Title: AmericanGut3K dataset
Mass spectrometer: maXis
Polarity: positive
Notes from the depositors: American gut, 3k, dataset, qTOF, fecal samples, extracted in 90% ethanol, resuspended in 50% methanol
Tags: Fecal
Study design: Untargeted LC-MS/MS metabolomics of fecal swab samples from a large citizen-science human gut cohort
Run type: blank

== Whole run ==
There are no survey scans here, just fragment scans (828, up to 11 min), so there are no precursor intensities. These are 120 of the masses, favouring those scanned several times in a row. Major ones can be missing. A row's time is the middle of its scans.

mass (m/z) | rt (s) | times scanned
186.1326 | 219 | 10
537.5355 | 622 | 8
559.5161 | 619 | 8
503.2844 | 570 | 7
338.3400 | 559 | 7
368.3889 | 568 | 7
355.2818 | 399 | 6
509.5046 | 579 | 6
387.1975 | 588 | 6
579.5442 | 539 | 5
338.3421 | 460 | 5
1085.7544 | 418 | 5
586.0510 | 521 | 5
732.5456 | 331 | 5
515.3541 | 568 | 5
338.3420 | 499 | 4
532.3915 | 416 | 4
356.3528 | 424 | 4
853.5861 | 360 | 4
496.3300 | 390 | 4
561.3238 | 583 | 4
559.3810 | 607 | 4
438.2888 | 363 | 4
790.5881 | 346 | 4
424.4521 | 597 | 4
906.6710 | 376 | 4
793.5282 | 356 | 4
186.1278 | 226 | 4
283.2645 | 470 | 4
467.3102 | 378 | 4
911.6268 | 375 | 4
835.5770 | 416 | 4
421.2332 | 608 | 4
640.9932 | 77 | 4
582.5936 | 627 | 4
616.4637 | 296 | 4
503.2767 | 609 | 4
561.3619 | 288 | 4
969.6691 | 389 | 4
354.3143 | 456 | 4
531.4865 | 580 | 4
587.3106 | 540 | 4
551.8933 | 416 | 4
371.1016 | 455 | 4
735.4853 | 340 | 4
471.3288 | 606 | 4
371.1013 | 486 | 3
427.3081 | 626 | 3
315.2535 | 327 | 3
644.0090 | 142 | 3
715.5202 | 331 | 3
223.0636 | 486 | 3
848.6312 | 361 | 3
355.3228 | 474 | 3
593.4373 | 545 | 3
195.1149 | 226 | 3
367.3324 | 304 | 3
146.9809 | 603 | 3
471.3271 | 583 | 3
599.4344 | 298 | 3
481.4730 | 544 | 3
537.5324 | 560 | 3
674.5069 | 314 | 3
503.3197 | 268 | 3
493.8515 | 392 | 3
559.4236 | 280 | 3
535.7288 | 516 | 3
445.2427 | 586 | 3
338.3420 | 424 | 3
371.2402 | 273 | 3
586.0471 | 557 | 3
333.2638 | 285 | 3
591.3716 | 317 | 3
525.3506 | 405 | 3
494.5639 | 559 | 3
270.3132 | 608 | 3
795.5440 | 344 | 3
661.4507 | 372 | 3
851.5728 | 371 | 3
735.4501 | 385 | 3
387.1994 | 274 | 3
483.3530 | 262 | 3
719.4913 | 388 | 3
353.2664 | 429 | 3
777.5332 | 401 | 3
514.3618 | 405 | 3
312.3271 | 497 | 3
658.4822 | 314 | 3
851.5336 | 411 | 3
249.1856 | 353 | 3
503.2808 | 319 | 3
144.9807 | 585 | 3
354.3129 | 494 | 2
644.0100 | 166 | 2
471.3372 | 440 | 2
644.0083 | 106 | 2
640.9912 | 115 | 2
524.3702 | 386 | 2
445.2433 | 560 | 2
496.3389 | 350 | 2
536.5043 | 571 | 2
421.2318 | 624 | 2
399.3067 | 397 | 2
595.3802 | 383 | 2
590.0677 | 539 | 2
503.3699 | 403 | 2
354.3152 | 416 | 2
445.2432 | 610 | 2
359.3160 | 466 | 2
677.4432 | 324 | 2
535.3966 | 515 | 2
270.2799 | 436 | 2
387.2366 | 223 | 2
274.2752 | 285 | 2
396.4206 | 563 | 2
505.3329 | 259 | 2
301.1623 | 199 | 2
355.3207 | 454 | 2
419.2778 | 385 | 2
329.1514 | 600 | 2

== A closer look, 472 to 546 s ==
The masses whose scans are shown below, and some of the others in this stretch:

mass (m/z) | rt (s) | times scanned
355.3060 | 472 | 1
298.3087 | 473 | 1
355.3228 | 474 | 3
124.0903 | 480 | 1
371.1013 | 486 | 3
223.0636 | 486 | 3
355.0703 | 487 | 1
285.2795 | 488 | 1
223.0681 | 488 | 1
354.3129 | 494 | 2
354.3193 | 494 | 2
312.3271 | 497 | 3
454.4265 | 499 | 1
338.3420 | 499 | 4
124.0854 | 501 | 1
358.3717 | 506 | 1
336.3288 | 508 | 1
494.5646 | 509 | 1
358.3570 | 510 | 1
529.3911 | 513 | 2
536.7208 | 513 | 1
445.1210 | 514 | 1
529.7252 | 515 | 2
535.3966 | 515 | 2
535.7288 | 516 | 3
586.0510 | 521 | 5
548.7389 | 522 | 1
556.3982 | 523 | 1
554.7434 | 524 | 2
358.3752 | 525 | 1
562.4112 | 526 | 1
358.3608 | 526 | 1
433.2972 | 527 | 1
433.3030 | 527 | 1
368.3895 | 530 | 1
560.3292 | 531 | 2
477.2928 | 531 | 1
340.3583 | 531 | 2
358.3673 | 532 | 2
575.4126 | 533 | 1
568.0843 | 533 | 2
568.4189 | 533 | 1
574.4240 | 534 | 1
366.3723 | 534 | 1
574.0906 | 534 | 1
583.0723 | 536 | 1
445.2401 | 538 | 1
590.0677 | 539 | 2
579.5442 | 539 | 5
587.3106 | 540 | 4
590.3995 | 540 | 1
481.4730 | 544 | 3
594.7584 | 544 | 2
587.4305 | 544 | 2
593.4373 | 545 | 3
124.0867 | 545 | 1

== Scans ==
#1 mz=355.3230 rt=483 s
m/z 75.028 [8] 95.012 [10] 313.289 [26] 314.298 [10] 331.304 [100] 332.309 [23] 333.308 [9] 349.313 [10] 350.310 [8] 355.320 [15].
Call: Tentative composition C22H43O3+. This scan alone may not settle the call. Much of the strong signal is not assigned to this ion.

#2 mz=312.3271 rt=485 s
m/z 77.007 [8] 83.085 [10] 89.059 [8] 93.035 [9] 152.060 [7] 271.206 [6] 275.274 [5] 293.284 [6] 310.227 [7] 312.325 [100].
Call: Tentative composition C20H42NO+. This scan alone may not settle the call.

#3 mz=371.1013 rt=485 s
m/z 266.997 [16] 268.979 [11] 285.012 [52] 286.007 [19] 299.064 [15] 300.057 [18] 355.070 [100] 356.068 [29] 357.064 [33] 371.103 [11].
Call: Reads as siloxane background ion.

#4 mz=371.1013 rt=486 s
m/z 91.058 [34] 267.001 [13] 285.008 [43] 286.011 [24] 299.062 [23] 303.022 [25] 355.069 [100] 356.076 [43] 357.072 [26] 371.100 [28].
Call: Reads as siloxane background ion.

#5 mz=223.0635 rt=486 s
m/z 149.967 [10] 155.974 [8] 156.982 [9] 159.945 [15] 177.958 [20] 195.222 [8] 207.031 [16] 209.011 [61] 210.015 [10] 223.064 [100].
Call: Tentative composition C9H19S3+. This scan alone may not settle the call.

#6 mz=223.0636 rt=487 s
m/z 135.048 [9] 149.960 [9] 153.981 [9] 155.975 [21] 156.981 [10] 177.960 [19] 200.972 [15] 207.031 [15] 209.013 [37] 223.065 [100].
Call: Tentative composition C9H19S3+. This scan alone may not settle the call.

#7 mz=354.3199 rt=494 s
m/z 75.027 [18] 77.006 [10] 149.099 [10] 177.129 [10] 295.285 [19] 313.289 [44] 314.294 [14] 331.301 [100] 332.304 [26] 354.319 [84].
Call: Not annotated.

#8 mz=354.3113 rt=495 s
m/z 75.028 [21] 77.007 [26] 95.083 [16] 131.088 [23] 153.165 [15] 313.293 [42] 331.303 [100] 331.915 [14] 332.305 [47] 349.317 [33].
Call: Unknown.

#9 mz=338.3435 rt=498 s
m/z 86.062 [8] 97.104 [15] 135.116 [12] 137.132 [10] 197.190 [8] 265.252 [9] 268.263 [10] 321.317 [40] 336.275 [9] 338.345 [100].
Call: Precursor loses NH3 to 321.317. Fragments with one fitting formula: 137.132 C10H17+, 135.116 C10H15+.

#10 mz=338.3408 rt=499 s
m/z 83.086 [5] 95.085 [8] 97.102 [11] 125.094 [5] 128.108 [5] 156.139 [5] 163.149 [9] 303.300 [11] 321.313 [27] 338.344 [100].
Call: Precursor loses NH3 to 321.313. Fragments with one fitting formula: 128.108 C7H14NO+, 97.102 C7H13+, 95.085 C7H11+, 83.086 C6H11+.

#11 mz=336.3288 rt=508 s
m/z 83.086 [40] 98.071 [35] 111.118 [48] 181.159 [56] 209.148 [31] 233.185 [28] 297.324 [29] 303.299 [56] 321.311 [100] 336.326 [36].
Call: Fragments with one fitting formula: 83.086 C6H11+.

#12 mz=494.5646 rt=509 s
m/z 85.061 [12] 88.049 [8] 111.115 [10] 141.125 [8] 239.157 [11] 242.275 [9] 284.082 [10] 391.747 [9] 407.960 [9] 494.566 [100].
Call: Tentative composition C34H72N+. This scan alone may not settle the call.

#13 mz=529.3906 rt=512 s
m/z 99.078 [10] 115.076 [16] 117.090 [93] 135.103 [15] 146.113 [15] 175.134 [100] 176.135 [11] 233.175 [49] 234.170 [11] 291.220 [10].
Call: Tentative composition C33H53O5+. This scan alone may not settle the call.

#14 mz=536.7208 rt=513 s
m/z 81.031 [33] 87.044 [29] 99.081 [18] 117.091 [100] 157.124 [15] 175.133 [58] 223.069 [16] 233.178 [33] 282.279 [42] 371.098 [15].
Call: Fragments with one fitting formula: 99.081 C6H11O+, 87.044 C4H7O2+.

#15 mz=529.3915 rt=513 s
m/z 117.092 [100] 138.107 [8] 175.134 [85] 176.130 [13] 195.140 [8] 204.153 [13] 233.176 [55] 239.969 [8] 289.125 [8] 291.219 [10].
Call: Tentative composition C33H53O5+. This scan alone may not settle the call.
Fragment ions: 117.092: C6H13O2+ | 175.134: C9H19O3+ | 233.176: C12H25O4+

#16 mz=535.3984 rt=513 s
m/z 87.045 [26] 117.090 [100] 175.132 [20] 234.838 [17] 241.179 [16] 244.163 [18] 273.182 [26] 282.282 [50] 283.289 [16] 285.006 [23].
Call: Tentative composition C32H55O6+.

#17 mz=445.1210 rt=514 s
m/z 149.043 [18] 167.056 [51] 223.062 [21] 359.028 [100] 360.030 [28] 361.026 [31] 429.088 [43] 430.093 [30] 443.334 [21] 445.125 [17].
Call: Reads as siloxane background ion.

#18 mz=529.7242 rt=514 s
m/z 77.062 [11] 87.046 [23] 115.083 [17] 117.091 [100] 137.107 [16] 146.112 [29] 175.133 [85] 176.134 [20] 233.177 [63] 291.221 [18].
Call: Fragments with one fitting formula: 137.107 C8H13N2+, 117.091 C6H13O2+.

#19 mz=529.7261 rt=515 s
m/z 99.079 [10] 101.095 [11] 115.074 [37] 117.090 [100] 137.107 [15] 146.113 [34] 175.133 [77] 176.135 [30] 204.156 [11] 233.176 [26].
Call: Fragments with one fitting formula: 137.107 C8H13N2+.

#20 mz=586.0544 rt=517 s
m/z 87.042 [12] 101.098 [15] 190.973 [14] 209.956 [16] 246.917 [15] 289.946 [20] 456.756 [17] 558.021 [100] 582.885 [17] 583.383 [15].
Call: Tentative composition C23H18BrN9NaO4+. This scan alone may not settle the call.
Fragment ions: 558.021: C21H14BrN9NaO4+ (loss of C2H4)

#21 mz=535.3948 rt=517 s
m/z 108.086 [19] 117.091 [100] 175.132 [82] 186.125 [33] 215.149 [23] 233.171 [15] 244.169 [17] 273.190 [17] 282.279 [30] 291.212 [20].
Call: Fragments with one fitting formula: 117.091 C6H13O2+.

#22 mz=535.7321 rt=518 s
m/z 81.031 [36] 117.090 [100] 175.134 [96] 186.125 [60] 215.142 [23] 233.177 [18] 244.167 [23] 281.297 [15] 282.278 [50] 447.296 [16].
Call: Unknown.

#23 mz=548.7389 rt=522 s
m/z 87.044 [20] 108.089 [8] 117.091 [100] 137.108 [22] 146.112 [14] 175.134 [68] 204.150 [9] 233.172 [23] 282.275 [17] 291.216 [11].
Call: Fragments with one fitting formula: 137.108 C8H13N2+, 117.091 C6H13O2+, 87.044 C4H7O2+.

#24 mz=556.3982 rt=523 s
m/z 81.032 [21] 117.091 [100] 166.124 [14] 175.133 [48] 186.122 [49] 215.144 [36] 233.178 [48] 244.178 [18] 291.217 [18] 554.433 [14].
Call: Tentative composition C34H54NO5+. This scan alone may not settle the call.
Fragment ions: 117.091: C6H13O2+ | 175.133: C9H19O3+ | 233.178: C15H23NO+• | 291.217: C15H31O5+

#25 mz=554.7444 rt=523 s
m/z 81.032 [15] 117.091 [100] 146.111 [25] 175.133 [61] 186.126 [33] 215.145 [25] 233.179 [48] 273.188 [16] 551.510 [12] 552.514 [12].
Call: Fragments with one fitting formula: 117.091 C6H13O2+.

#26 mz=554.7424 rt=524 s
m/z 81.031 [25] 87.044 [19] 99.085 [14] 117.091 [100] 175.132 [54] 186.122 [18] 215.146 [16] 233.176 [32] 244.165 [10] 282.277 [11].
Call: Fragments with one fitting formula: 117.091 C6H13O2+, 87.044 C4H7O2+.

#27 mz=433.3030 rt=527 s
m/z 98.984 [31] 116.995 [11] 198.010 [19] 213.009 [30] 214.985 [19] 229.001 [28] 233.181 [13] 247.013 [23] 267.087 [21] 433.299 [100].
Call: Not annotated.

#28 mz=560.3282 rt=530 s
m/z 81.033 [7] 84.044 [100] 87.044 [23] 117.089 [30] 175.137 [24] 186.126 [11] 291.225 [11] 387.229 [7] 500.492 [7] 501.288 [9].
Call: Fragments with one fitting formula: 87.044 C4H7O2+, 84.044 C4H6NO+.

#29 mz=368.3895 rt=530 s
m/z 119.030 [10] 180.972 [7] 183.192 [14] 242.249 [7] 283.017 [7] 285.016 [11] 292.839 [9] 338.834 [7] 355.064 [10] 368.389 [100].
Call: Tentative composition C24H50NO+. This scan alone may not settle the call.

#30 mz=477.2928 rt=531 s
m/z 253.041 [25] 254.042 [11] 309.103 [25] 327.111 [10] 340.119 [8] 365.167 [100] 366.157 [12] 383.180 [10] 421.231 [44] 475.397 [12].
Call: Precursor loses C4H8 to 421.231.

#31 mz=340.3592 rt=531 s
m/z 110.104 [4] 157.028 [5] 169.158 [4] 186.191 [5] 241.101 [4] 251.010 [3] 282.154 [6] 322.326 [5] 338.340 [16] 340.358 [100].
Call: Tentative composition C22H46NO+. This scan alone may not settle the call.

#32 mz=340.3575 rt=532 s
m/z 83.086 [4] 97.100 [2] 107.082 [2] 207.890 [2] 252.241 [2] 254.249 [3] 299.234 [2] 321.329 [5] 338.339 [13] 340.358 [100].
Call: Tentative composition C22H46NO+.

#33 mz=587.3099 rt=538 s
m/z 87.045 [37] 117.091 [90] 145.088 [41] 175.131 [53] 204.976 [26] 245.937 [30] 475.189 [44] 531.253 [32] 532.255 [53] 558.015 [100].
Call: Fragments with one fitting formula: 117.091 C6H13O2+, 87.045 C4H7O2+.

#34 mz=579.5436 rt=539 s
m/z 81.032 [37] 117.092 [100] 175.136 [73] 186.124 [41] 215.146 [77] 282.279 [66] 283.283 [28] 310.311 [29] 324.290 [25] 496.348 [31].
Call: Tentative composition C36H71N2O3+. This scan alone may not settle the call. Much of the strong signal is not assigned to this ion.

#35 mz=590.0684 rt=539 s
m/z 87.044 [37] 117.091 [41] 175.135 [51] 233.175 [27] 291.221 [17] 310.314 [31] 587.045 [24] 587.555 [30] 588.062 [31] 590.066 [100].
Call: Reads as inorganic or metal-containing ion. This scan alone may not settle the call.

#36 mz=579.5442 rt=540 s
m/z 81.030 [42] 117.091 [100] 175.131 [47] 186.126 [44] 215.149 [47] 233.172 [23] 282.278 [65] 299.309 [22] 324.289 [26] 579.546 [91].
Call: Tentative composition C36H71N2O3+. This scan alone may not settle the call.

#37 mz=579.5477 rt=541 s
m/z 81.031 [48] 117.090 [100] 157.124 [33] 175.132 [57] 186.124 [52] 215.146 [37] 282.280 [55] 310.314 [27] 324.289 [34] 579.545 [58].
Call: Ranked ion formulas (unconfirmed): C36H71N2O3+, score 0.14.

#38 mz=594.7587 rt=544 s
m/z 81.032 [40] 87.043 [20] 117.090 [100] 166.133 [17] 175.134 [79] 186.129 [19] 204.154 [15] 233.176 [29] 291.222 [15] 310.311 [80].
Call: Fragments with one fitting formula: 166.133 C9H16N3+, 87.043 C4H7O2+.

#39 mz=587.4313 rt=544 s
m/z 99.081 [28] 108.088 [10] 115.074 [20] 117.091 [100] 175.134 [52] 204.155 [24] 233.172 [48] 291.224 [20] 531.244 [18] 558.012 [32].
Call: Tentative composition C36H59O6+. This scan alone may not settle the call.

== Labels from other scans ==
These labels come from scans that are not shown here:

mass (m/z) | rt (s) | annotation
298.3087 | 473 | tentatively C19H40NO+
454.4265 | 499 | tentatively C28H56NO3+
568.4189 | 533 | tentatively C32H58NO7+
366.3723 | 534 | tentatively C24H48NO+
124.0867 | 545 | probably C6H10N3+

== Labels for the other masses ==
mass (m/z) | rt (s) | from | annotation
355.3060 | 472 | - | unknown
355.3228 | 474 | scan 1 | tentatively C22H43O3+ (the spectrum may be mixed)
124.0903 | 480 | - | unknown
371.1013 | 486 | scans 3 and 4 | probably a siloxane background ion
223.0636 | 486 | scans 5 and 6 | tentatively C9H19S3+
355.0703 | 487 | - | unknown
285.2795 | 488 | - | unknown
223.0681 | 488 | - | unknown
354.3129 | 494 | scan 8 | unknown
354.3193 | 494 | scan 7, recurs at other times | unknown (perhaps background, or a peak's tail)
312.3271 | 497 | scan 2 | tentatively C20H42NO+
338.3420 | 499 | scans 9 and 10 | unknown
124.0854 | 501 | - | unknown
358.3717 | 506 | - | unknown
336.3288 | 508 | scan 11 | unknown
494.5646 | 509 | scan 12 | tentatively C34H72N+
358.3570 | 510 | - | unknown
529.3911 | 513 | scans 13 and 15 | tentatively C33H53O5+
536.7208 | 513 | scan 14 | unknown
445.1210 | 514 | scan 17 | probably a siloxane background ion
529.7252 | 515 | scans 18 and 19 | unknown
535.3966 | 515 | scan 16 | tentatively C32H55O6+
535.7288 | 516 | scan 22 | unknown
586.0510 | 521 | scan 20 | tentatively C23H18BrN9NaO4+
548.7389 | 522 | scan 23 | unknown
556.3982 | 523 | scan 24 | tentatively C34H54NO5+
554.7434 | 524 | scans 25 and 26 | unknown
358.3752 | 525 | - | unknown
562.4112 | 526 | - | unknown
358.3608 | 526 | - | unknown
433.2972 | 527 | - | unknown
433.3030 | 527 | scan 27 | unknown
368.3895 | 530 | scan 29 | tentatively C24H50NO+
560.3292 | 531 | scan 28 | unknown
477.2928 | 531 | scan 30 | unknown
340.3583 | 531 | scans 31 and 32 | tentatively C22H46NO+
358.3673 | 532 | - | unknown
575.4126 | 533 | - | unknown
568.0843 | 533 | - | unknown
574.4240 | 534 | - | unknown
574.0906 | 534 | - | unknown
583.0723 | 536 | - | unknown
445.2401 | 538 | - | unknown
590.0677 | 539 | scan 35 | probably an inorganic or metal-containing ion
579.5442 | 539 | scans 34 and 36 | tentatively C36H71N2O3+ (the spectrum may be mixed)
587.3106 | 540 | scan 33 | unknown
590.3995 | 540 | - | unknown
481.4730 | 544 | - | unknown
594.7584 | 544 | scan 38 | unknown
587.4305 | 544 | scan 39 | tentatively C36H59O6+
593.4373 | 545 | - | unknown